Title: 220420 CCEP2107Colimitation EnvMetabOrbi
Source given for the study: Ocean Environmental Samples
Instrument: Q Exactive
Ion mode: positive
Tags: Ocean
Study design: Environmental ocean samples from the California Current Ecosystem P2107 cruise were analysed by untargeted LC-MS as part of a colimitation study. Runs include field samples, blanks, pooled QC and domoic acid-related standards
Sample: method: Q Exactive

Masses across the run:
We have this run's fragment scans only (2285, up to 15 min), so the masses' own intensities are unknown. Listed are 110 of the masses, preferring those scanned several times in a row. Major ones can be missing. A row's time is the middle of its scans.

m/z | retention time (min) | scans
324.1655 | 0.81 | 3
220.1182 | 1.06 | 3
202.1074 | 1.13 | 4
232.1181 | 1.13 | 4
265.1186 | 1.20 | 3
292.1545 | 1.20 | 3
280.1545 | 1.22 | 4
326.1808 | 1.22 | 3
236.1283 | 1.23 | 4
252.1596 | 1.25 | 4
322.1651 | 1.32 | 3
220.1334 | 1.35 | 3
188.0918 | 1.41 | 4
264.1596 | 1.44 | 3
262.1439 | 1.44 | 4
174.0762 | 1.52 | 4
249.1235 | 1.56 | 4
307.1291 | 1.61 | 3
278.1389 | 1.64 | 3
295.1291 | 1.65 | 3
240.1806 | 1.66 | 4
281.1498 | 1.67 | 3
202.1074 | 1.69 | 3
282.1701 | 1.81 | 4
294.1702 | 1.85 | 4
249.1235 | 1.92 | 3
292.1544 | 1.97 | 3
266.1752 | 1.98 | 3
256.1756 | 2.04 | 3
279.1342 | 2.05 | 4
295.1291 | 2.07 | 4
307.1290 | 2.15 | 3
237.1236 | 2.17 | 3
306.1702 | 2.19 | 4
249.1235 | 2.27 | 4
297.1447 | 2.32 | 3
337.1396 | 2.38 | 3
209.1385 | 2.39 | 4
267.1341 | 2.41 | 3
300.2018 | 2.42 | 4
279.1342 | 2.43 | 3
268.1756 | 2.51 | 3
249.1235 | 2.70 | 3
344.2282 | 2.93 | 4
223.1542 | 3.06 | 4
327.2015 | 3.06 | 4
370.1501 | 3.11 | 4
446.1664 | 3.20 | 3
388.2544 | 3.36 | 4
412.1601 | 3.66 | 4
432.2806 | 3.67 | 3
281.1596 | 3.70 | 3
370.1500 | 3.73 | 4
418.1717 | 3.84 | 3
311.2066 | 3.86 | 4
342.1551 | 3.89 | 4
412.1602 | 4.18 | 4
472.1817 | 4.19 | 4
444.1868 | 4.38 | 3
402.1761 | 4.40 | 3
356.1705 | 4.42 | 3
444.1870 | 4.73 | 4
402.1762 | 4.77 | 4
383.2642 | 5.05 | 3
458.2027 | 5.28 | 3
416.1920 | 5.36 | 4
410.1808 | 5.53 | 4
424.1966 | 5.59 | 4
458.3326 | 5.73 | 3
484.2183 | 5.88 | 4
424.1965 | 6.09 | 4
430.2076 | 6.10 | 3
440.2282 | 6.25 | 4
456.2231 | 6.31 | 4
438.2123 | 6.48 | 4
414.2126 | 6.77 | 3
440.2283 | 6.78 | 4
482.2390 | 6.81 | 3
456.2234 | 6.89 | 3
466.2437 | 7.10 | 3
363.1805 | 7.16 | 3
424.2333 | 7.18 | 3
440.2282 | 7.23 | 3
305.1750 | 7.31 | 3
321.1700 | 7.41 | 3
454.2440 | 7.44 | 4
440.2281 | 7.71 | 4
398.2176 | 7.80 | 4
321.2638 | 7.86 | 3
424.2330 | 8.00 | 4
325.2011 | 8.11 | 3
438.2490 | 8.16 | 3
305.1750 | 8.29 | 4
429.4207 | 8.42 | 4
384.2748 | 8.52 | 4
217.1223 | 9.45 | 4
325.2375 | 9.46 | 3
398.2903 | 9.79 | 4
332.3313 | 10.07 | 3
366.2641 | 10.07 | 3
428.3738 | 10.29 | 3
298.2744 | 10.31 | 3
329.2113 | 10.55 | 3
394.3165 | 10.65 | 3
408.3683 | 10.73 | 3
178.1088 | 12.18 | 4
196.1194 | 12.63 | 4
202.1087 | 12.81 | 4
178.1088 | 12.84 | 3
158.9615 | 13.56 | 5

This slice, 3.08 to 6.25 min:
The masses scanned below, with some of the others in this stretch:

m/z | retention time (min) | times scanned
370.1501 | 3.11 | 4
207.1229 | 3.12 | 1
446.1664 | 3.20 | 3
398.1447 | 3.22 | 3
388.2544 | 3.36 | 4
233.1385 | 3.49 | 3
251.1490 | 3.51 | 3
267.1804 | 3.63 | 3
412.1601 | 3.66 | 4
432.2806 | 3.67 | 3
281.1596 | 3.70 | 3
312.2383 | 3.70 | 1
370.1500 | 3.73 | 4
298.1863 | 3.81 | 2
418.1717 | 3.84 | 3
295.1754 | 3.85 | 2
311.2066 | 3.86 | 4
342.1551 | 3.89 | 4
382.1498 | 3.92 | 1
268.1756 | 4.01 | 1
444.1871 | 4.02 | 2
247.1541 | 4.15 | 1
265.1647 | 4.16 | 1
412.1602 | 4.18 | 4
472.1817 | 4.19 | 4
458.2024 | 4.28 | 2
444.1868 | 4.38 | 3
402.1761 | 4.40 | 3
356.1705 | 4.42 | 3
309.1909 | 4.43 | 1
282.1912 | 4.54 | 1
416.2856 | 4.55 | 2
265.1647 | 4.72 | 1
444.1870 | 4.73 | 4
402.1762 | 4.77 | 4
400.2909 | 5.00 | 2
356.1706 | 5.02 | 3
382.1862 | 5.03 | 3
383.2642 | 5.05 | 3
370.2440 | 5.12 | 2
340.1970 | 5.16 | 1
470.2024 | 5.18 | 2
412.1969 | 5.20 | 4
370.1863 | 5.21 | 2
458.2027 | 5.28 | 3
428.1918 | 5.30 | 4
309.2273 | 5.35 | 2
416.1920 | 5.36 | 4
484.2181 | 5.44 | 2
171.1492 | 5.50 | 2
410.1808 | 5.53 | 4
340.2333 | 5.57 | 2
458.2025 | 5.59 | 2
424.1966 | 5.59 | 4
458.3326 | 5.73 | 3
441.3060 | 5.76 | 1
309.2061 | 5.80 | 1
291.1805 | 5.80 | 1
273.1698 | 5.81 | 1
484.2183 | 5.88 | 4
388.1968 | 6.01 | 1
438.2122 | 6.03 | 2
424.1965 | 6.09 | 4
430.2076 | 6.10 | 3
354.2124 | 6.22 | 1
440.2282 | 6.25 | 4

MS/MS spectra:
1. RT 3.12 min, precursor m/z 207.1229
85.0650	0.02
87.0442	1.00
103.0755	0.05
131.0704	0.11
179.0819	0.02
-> Likely formula C9H18O5 ([M+H]+, ion C9H19O5+). Confidence 0.94.
Annotated peaks: 131.0704: C6H11O3+ (loss of C3H8O2); 103.0755: C5H11O2+; 87.0442: C4H7O2+

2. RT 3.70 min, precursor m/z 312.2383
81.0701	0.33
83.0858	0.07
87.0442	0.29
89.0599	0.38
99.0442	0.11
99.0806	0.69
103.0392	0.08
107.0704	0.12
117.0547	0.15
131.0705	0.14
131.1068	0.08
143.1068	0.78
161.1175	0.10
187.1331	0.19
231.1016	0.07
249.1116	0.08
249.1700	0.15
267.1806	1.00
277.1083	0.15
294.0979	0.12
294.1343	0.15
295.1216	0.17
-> Likely formula C14H30O6 ([M+NH4]+, ion C14H34NO6+). Confidence 0.92. Class: Organooxygen compounds.
Annotated peaks: 267.1806: C12H27O6+ (loss of C2H7N); 249.1700: C12H25O5+; 161.1175: C8H17O3+; 143.1068: C8H15O2+; 131.1068: C7H15O2+; 131.0705: C6H11O3+; 117.0547: C5H9O3+; 107.0704: C4H11O3+; 103.0392: C4H7O3+; 99.0806: C6H11O+; 99.0442: C5H7O2+; 89.0599: C4H9O2+; 87.0442: C4H7O2+; 83.0858: C6H11+; 81.0701: C6H9+

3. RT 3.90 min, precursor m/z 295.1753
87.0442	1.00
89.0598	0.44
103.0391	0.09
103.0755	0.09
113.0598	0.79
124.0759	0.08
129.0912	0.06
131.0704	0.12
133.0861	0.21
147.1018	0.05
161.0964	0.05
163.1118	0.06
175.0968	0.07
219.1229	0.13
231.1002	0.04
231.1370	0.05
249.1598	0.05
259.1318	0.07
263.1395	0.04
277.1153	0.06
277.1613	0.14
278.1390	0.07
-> Likely formula C13H26O7 ([M+H]+, ion C13H27O7+). Confidence 0.86.
Annotated peaks: 219.1229: C10H19O5+ (loss of C3H8O2); 175.0968: C8H15O4+; 163.1118: C11H15O+; 161.0964: C11H13O+; 147.1018: C7H15O3+; 133.0861: C6H13O3+; 131.0704: C6H11O3+; 129.0912: C7H13O2+; 113.0598: C6H9O2+; 103.0755: C5H11O2+; 103.0391: C4H7O3+; 89.0598: C4H9O2+; 87.0442: C4H7O2+

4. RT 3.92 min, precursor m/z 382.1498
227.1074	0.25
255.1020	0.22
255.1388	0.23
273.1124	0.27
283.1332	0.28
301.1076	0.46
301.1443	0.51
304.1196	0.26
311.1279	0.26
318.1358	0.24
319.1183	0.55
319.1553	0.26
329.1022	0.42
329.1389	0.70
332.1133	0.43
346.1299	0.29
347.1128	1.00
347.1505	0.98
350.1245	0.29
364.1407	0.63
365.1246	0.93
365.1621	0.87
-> Mass differences fit NH3 to 365.1246, CH4O to 350.1245, H2O + NH3 to 347.1128, 2 H2O to 346.1299.

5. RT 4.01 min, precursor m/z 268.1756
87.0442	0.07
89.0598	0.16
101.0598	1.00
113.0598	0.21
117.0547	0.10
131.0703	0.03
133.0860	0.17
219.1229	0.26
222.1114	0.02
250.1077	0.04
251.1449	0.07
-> Likely formula C11H22O6 ([M+NH4]+, ion C11H26NO6+). Confidence 0.99.
Annotated peaks: 219.1229: C10H19O5+; 133.0860: C6H13O3+; 117.0547: C5H9O3+; 113.0598: C6H9O2+; 101.0598: C5H9O2+; 89.0598: C4H9O2+; 87.0442: C4H7O2+

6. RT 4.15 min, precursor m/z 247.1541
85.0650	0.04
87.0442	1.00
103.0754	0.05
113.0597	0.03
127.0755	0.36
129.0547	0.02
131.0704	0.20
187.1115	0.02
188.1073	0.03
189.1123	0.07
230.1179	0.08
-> The ion is C12H23O5+. This ion alone may not settle the call. Confidence 0.93.
Annotated peaks: 189.1123: C9H17O4+ (loss of C3H6O); 131.0704: C6H11O3+; 127.0755: C7H11O2+; 103.0754: C5H11O2+; 87.0442: C4H7O2+

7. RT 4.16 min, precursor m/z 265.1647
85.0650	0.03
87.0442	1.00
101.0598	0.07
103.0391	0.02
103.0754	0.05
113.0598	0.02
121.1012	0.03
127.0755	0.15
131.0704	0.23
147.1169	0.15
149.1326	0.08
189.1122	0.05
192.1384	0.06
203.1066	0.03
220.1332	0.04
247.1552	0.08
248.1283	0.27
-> Likely formula C12H24O6 ([M+H]+, ion C12H25O6+). Confidence 0.93.
Annotated peaks: 247.1552: C12H23O5+ (loss of H2O); 189.1122: C9H17O4+ (loss of C3H8O2); 149.1326: C11H17+; 147.1169: C11H15+; 131.0704: C6H11O3+; 127.0755: C7H11O2+; 103.0754: C5H11O2+; 101.0598: C5H9O2+; 87.0442: C4H7O2+

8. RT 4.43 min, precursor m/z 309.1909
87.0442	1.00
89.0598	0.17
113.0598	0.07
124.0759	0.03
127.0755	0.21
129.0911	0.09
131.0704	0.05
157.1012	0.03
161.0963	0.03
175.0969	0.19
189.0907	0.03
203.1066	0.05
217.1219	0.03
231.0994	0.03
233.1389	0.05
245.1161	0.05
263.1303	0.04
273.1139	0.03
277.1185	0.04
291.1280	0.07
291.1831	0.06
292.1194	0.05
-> Likely formula C14H28O7 ([M+H]+, ion C14H29O7+). Confidence 0.95.
Annotated peaks: 233.1389: C11H21O5+ (loss of C3H8O2); 175.0969: C8H15O4+; 131.0704: C6H11O3+; 129.0911: C7H13O2+; 127.0755: C7H11O2+; 113.0598: C6H9O2+; 89.0598: C4H9O2+; 87.0442: C4H7O2+

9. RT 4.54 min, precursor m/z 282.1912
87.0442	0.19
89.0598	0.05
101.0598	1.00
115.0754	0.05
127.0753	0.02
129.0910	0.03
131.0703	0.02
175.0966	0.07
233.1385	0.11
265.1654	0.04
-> Likely formula C12H24O6 ([M+NH4]+, ion C12H28NO6+). Confidence 0.99.
Annotated peaks: 265.1654: C12H25O6+ (loss of NH3); 233.1385: C11H21O5+; 115.0754: C6H11O2+; 101.0598: C5H9O2+; 89.0598: C4H9O2+; 87.0442: C4H7O2+

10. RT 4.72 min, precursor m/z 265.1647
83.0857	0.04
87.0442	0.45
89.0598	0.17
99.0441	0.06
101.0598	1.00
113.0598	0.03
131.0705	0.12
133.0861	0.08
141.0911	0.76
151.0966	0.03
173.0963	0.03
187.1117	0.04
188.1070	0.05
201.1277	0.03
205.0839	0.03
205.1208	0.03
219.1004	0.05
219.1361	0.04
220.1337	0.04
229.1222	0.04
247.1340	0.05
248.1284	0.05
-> Likely formula C12H24O6 ([M+H]+, ion C12H25O6+). Confidence 0.94.
Candidates for C12H24O6 [M+H]+, with the chance of each: 18-Crown-6, C1COCCOCCOCCOCCOCCO1 0.10; none of these 0.90
Annotated peaks: 141.0911: C8H13O2+; 133.0861: C6H13O3+; 131.0705: C6H11O3+; 101.0598: C5H9O2+; 99.0441: C5H7O2+; 89.0598: C4H9O2+; 87.0442: C4H7O2+; 83.0857: C6H11+

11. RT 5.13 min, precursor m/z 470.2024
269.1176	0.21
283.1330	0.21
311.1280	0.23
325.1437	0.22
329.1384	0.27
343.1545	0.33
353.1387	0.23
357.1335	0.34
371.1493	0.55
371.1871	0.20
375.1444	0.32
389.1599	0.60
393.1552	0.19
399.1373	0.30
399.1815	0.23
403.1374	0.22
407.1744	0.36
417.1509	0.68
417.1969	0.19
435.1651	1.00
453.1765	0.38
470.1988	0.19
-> Likely formula C22H28O10 ([M+NH4]+, ion C22H32NO10+). Confidence 0.95.
Annotated peaks: 470.1988: precursor; 453.1765: C22H29O10+ (loss of NH3); 435.1651: C22H27O9+ (loss of H2O + NH3); 393.1552: C20H25O8+ (loss of C2H7NO2); 389.1599: C21H25O7+; 375.1444: C20H23O7+; 371.1493: C21H23O6+; 357.1335: C20H21O6+; 353.1387: C21H21O5+; 343.1545: C20H23O5+; 329.1384: C19H21O5+; 325.1437: C20H21O4+; 311.1280: C19H19O4+

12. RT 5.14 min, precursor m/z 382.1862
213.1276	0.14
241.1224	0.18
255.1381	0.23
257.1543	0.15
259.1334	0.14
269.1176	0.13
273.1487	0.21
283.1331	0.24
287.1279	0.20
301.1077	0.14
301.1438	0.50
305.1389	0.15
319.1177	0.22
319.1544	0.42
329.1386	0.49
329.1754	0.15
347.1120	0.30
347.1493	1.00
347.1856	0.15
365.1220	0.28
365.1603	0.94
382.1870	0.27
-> Likely formula C19H24O7 ([M+NH4]+, ion C19H28NO7+). Confidence 0.97.
Annotated peaks: 382.1870: precursor; 365.1603: C19H25O7+ (loss of NH3); 347.1493: C19H23O6+ (loss of H2O + NH3); 329.1386: C19H21O5+ (loss of 2 H2O + NH3); 319.1544: C18H23O5+ (loss of CH5NO2); 319.1177: C17H19O6+; 305.1389: C17H21O5+ (loss of C2H7NO2); 301.1438: C18H21O4+; 301.1077: C17H17O5+; 287.1279: C17H19O4+; 283.1331: C18H19O3+; 273.1487: C17H21O3+; 269.1176: C17H17O3+; 259.1334: C16H19O3+; 257.1543: C17H21O2+; 255.1381: C17H19O2+; 241.1224: C16H17O2+; 213.1276: C15H17O+

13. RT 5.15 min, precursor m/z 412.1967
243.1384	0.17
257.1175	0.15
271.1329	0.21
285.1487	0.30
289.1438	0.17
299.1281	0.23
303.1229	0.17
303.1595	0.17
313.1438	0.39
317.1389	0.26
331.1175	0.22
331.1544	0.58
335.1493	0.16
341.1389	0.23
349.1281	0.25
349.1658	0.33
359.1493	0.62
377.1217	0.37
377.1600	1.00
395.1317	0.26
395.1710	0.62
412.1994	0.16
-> Likely formula C20H26O8 ([M+NH4]+, ion C20H30NO8+). Confidence 0.97.
Annotated peaks: 412.1994: precursor; 395.1710: C20H27O8+ (loss of NH3); 377.1600: C20H25O7+ (loss of H2O + NH3); 359.1493: C20H23O6+ (loss of 2 H2O + NH3); 349.1658: C19H25O6+ (loss of CH5NO2); 349.1281: C18H21O7+; 341.1389: C20H21O5+; 335.1493: C18H23O6+ (loss of C2H7NO2); 331.1544: C19H23O5+; 331.1175: C18H19O6+; 317.1389: C18H21O5+; 313.1438: C19H21O4+; 303.1595: C18H23O4+; 303.1229: C17H19O5+; 299.1281: C18H19O4+; 289.1438: C17H21O4+; 285.1487: C18H21O3+; 271.1329: C17H19O3+; 243.1384: C16H19O2+

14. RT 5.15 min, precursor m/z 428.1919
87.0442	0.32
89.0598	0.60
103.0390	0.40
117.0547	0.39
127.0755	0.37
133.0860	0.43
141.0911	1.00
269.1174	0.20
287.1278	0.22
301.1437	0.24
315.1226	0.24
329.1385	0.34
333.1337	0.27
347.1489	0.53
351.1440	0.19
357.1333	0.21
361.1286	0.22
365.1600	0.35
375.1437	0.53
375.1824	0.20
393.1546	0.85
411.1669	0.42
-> Likely formula C20H26O9 ([M+NH4]+, ion C20H30NO9+). Confidence 0.95.
Annotated peaks: 393.1546: C20H25O8+ (loss of H2O + NH3); 375.1437: C20H23O7+ (loss of 2 H2O + NH3); 365.1600: C19H25O7+ (loss of CH5NO2); 361.1286: C19H21O7+; 357.1333: C20H21O6+; 351.1440: C18H23O7+ (loss of C2H7NO2); 347.1489: C19H23O6+; 333.1337: C18H21O6+; 329.1385: C19H21O5+; 315.1226: C18H19O5+; 301.1437: C18H21O4+; 287.1278: C17H19O4+; 269.1174: C17H17O3+; 141.0911: C8H13O2+; 133.0860: C6H13O3+; 127.0755: C7H11O2+; 117.0547: C5H9O3+; 103.0390: C4H7O3+; 89.0598: C4H9O2+; 87.0442: C4H7O2+

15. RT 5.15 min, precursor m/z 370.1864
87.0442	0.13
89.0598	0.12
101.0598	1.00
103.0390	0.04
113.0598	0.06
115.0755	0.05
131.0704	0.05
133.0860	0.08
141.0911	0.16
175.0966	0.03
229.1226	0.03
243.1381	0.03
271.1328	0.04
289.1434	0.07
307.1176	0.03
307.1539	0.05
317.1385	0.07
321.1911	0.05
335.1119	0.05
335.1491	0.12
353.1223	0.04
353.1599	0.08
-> Likely formula C18H24O7 ([M+NH4]+, ion C18H28NO7+). Confidence 0.99.
Annotated peaks: 353.1599: C18H25O7+ (loss of NH3); 335.1491: C18H23O6+ (loss of H2O + NH3); 317.1385: C18H21O5+ (loss of 2 H2O + NH3); 307.1539: C17H23O5+ (loss of CH5NO2); 289.1434: C17H21O4+; 141.0911: C8H13O2+; 133.0860: C6H13O3+; 131.0704: C6H11O3+; 115.0755: C6H11O2+; 113.0598: C6H9O2+; 101.0598: C5H9O2+; 89.0598: C4H9O2+; 87.0442: C4H7O2+

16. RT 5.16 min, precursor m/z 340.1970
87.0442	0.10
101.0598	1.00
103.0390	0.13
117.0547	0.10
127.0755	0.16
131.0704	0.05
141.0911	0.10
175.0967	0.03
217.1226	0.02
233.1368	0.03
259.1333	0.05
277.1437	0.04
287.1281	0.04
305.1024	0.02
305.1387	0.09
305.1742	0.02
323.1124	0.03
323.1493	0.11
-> Likely formula C14H26O8 ([M+NH4]+, ion C14H30NO8+). Confidence 0.91.
Annotated peaks: 141.0911: C8H13O2+; 131.0704: C6H11O3+; 127.0755: C7H11O2+; 117.0547: C5H9O3+; 103.0390: C4H7O3+; 101.0598: C5H9O2+; 87.0442: C4H7O2+

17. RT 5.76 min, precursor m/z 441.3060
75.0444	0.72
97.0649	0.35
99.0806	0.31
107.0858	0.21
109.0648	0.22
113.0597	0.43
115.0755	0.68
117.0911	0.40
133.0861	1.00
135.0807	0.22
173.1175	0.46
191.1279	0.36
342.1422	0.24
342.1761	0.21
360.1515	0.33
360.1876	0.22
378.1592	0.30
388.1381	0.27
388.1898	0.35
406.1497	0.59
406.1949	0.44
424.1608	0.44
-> Likely formula C21H44O9 ([M+H]+, ion C21H45O9+). Confidence 0.94.
Annotated peaks: 191.1279: C9H19O4+; 173.1175: C9H17O3+; 135.0807: C9H11O+; 133.0861: C6H13O3+; 117.0911: C6H13O2+; 115.0755: C6H11O2+; 113.0597: C6H9O2+; 109.0648: C7H9O+; 107.0858: C8H11+; 99.0806: C6H11O+; 97.0649: C6H9O+; 75.0444: C3H7O2+

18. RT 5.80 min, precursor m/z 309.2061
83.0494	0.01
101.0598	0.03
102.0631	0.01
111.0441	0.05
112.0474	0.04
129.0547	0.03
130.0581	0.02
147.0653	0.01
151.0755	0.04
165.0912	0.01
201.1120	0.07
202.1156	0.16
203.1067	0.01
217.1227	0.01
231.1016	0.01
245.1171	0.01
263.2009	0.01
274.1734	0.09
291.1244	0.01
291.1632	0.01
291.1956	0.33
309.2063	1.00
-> Ion formula probably C18H29O4+. The call may need more than this one scan. Confidence 0.64.
Annotated peaks: 309.2063: precursor; 291.1956: C18H27O3+ (loss of H2O); 263.2009: C17H27O2+ (loss of CH2O2); 201.1120: C10H17O4+; 151.0755: C9H11O2+; 129.0547: C6H9O3+; 111.0441: C6H7O2+; 101.0598: C5H9O2+

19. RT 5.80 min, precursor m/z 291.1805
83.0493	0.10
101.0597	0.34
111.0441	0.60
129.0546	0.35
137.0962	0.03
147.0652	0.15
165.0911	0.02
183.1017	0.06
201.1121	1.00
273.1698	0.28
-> Likely formula C14H26O6 ([M+H]+, ion C14H27O6+). Confidence 1.00. Class: Fatty Acyls.
Candidates for C14H26O6 [M+H]+, with the chance of each: AA-BD2 linear, O=C(CCCCC(=O)OCCCCO)OCCCCO 0.12; bis(3-hydroxybutyl) hexanedioate, CC(O)CCOC(=O)CCCCC(=O)OCCC(C)O 0.06; bis(3-hydroxy-2-methylpropyl) hexanedioate, CC(CO)COC(=O)CCCCC(=O)OCC(C)CO 0.03; none of these 0.79
Annotated peaks: 273.1698: C14H25O5+ (loss of H2O); 201.1121: C10H17O4+ (loss of C4H10O2); 147.0652: C6H11O4+; 129.0546: C6H9O3+; 111.0441: C6H7O2+; 101.0597: C5H9O2+; 83.0493: C5H7O+

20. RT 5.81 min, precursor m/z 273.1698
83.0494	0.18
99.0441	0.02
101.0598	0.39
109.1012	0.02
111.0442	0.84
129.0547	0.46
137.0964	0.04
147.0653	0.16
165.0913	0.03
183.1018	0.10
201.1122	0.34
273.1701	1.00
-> Elutes with scan 19, and the two masses fit one molecule, C14H26O6, as [M+H]+ there and [M+H-H2O]+ here. The ion is then C14H25O5+.
Annotated peaks: 273.1701: precursor; 201.1122: C10H17O4+ (loss of C4H8O); 183.1018: C10H15O3+ (loss of C4H10O2); 147.0653: C6H11O4+; 137.0964: C9H13O+; 129.0547: C6H9O3+; 111.0442: C6H7O2+; 101.0598: C5H9O2+; 83.0494: C5H7O+

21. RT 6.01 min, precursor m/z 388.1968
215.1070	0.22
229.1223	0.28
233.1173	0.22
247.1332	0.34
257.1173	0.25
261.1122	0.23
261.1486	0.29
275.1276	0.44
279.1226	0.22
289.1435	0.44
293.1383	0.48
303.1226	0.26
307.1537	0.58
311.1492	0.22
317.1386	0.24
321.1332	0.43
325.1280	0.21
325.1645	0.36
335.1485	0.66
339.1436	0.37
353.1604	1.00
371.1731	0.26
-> Likely formula C18H26O8 ([M+NH4]+, ion C18H30NO8+). Confidence 0.99.
Annotated peaks: 353.1604: C18H25O7+ (loss of H2O + NH3); 339.1436: C17H23O7+; 335.1485: C18H23O6+ (loss of 2 H2O + NH3); 325.1645: C17H25O6+ (loss of CH5NO2); 325.1280: C16H21O7+; 321.1332: C17H21O6+; 317.1386: C18H21O5+; 311.1492: C16H23O6+ (loss of C2H7NO2); 307.1537: C17H23O5+; 303.1226: C17H19O5+; 293.1383: C16H21O5+; 289.1435: C17H21O4+; 279.1226: C15H19O5+; 275.1276: C16H19O4+; 261.1486: C16H21O3+; 261.1122: C15H17O4+; 257.1173: C16H17O3+; 247.1332: C15H19O3+; 229.1223: C15H17O2+

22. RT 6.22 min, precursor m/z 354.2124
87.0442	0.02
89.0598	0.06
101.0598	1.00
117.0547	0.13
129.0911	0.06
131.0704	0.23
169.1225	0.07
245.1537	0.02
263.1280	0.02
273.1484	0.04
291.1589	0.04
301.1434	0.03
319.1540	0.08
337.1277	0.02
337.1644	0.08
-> Likely formula C15H28O8 ([M+NH4]+, ion C15H32NO8+). Confidence 0.97.
Annotated peaks: 169.1225: C10H17O2+; 131.0704: C6H11O3+; 129.0911: C7H13O2+; 117.0547: C5H9O3+; 101.0598: C5H9O2+; 89.0598: C4H9O2+

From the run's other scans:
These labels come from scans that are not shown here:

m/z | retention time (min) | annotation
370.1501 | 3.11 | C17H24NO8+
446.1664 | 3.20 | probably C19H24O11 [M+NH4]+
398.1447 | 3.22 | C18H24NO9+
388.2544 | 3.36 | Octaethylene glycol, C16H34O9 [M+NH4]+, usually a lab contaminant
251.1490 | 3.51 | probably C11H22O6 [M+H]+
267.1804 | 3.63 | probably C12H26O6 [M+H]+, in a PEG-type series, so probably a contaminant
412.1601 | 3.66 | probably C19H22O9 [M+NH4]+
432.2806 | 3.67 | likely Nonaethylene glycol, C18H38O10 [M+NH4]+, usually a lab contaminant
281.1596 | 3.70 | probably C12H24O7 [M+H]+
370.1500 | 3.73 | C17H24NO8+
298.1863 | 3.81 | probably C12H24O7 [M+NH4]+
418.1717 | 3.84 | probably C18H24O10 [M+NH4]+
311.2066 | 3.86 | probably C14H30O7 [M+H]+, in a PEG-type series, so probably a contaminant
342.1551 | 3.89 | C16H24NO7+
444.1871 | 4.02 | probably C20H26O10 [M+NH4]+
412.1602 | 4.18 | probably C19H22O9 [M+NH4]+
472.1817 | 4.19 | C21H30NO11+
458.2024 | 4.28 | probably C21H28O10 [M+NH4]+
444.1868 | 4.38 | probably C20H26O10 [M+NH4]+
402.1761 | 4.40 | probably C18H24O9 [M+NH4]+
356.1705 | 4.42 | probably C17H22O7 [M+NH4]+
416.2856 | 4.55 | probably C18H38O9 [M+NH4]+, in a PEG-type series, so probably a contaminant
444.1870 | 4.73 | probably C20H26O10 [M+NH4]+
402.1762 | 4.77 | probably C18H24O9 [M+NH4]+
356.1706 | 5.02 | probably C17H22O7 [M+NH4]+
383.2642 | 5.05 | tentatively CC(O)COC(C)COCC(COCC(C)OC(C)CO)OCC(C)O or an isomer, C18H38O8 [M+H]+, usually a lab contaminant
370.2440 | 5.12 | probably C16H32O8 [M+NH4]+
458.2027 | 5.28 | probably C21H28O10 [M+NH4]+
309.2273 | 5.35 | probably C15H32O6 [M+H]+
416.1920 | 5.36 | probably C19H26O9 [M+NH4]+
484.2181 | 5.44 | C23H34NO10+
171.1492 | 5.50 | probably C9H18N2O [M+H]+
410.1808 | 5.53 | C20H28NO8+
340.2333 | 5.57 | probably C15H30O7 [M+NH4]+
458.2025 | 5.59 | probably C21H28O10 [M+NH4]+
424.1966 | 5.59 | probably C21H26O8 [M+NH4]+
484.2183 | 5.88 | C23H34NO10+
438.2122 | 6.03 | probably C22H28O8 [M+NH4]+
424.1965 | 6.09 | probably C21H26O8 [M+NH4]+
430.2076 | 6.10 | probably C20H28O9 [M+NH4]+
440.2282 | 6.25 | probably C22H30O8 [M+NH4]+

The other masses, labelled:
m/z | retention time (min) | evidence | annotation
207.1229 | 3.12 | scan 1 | probably C9H18O5 [M+H]+
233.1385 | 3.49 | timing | probably [M+H-H2O]+ of the molecule that gives 251.1490 (C11H22O6)
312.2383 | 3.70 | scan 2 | probably C14H30O6 [M+NH4]+
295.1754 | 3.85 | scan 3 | probably C13H26O7 [M+H]+
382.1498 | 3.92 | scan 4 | no label
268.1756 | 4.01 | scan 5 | probably C11H22O6 [M+NH4]+
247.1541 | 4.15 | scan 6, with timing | probably [M+H-H2O]+ of the molecule that gives 265.1647 (C12H24O6)
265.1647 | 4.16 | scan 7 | probably C12H24O6 [M+H]+
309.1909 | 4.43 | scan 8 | probably C14H28O7 [M+H]+
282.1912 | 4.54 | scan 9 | probably C12H24O6 [M+NH4]+
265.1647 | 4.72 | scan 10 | probably C12H24O6 [M+H]+
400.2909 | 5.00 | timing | probably [M+NH4]+ of the molecule that gives 383.2642 (tentatively CC(O)COC(C)COCC(COCC(C)OC(C)CO)OCC(C)O or an isomer), usually a lab contaminant
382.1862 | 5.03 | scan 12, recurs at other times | probably C19H24O7 [M+NH4]+ (perhaps background, or a peak's tail)
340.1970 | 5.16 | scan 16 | probably C14H26O8 [M+NH4]+
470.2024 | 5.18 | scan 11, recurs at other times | probably C22H28O10 [M+NH4]+ (perhaps background, or a peak's tail)
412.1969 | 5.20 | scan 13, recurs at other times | probably C20H26O8 [M+NH4]+ (perhaps background, or a peak's tail)
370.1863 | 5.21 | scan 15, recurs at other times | probably C18H24O7 [M+NH4]+ (perhaps background, or a peak's tail)
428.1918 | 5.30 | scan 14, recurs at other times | probably C20H26O9 [M+NH4]+ (perhaps background, or a peak's tail)
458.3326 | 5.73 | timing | probably [M+NH4]+ of the molecule that gives 441.3060 (C21H44O9)
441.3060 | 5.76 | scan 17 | probably C21H44O9 [M+H]+
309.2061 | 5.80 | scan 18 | tentatively C18H29O4+
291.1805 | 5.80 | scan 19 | probably C14H26O6 [M+H]+
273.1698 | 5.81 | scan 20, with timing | probably [M+H-H2O]+ of the molecule that gives 291.1805 (C14H26O6)
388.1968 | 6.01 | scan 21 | probably C18H26O8 [M+NH4]+
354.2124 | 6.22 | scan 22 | probably C15H28O8 [M+NH4]+

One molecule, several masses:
- At 3.51 min, 2 masses probably come from one molecule, C11H22O6: 251.1490 [M+H]+ and 233.1385 [M+H-H2O]+.
- At 4.16 min, 2 masses probably come from one molecule, C12H24O6: 265.1647 [M+H]+ and 247.1541 [M+H-H2O]+.
- At 5.05 min, 2 masses probably come from one molecule, tentatively CC(O)COC(C)COCC(COCC(C)OC(C)CO)OCC(C)O or an isomer (C18H38O8), usually a lab contaminant: 383.2642 [M+H]+ and 400.2909 [M+NH4]+.
- At 5.76 min, 2 masses probably come from one molecule, C21H44O9: 441.3060 [M+H]+ and 458.3326 [M+NH4]+.
- At 5.80 min, 2 masses probably come from one molecule, C14H26O6: 291.1805 [M+H]+ and 273.1698 [M+H-H2O]+.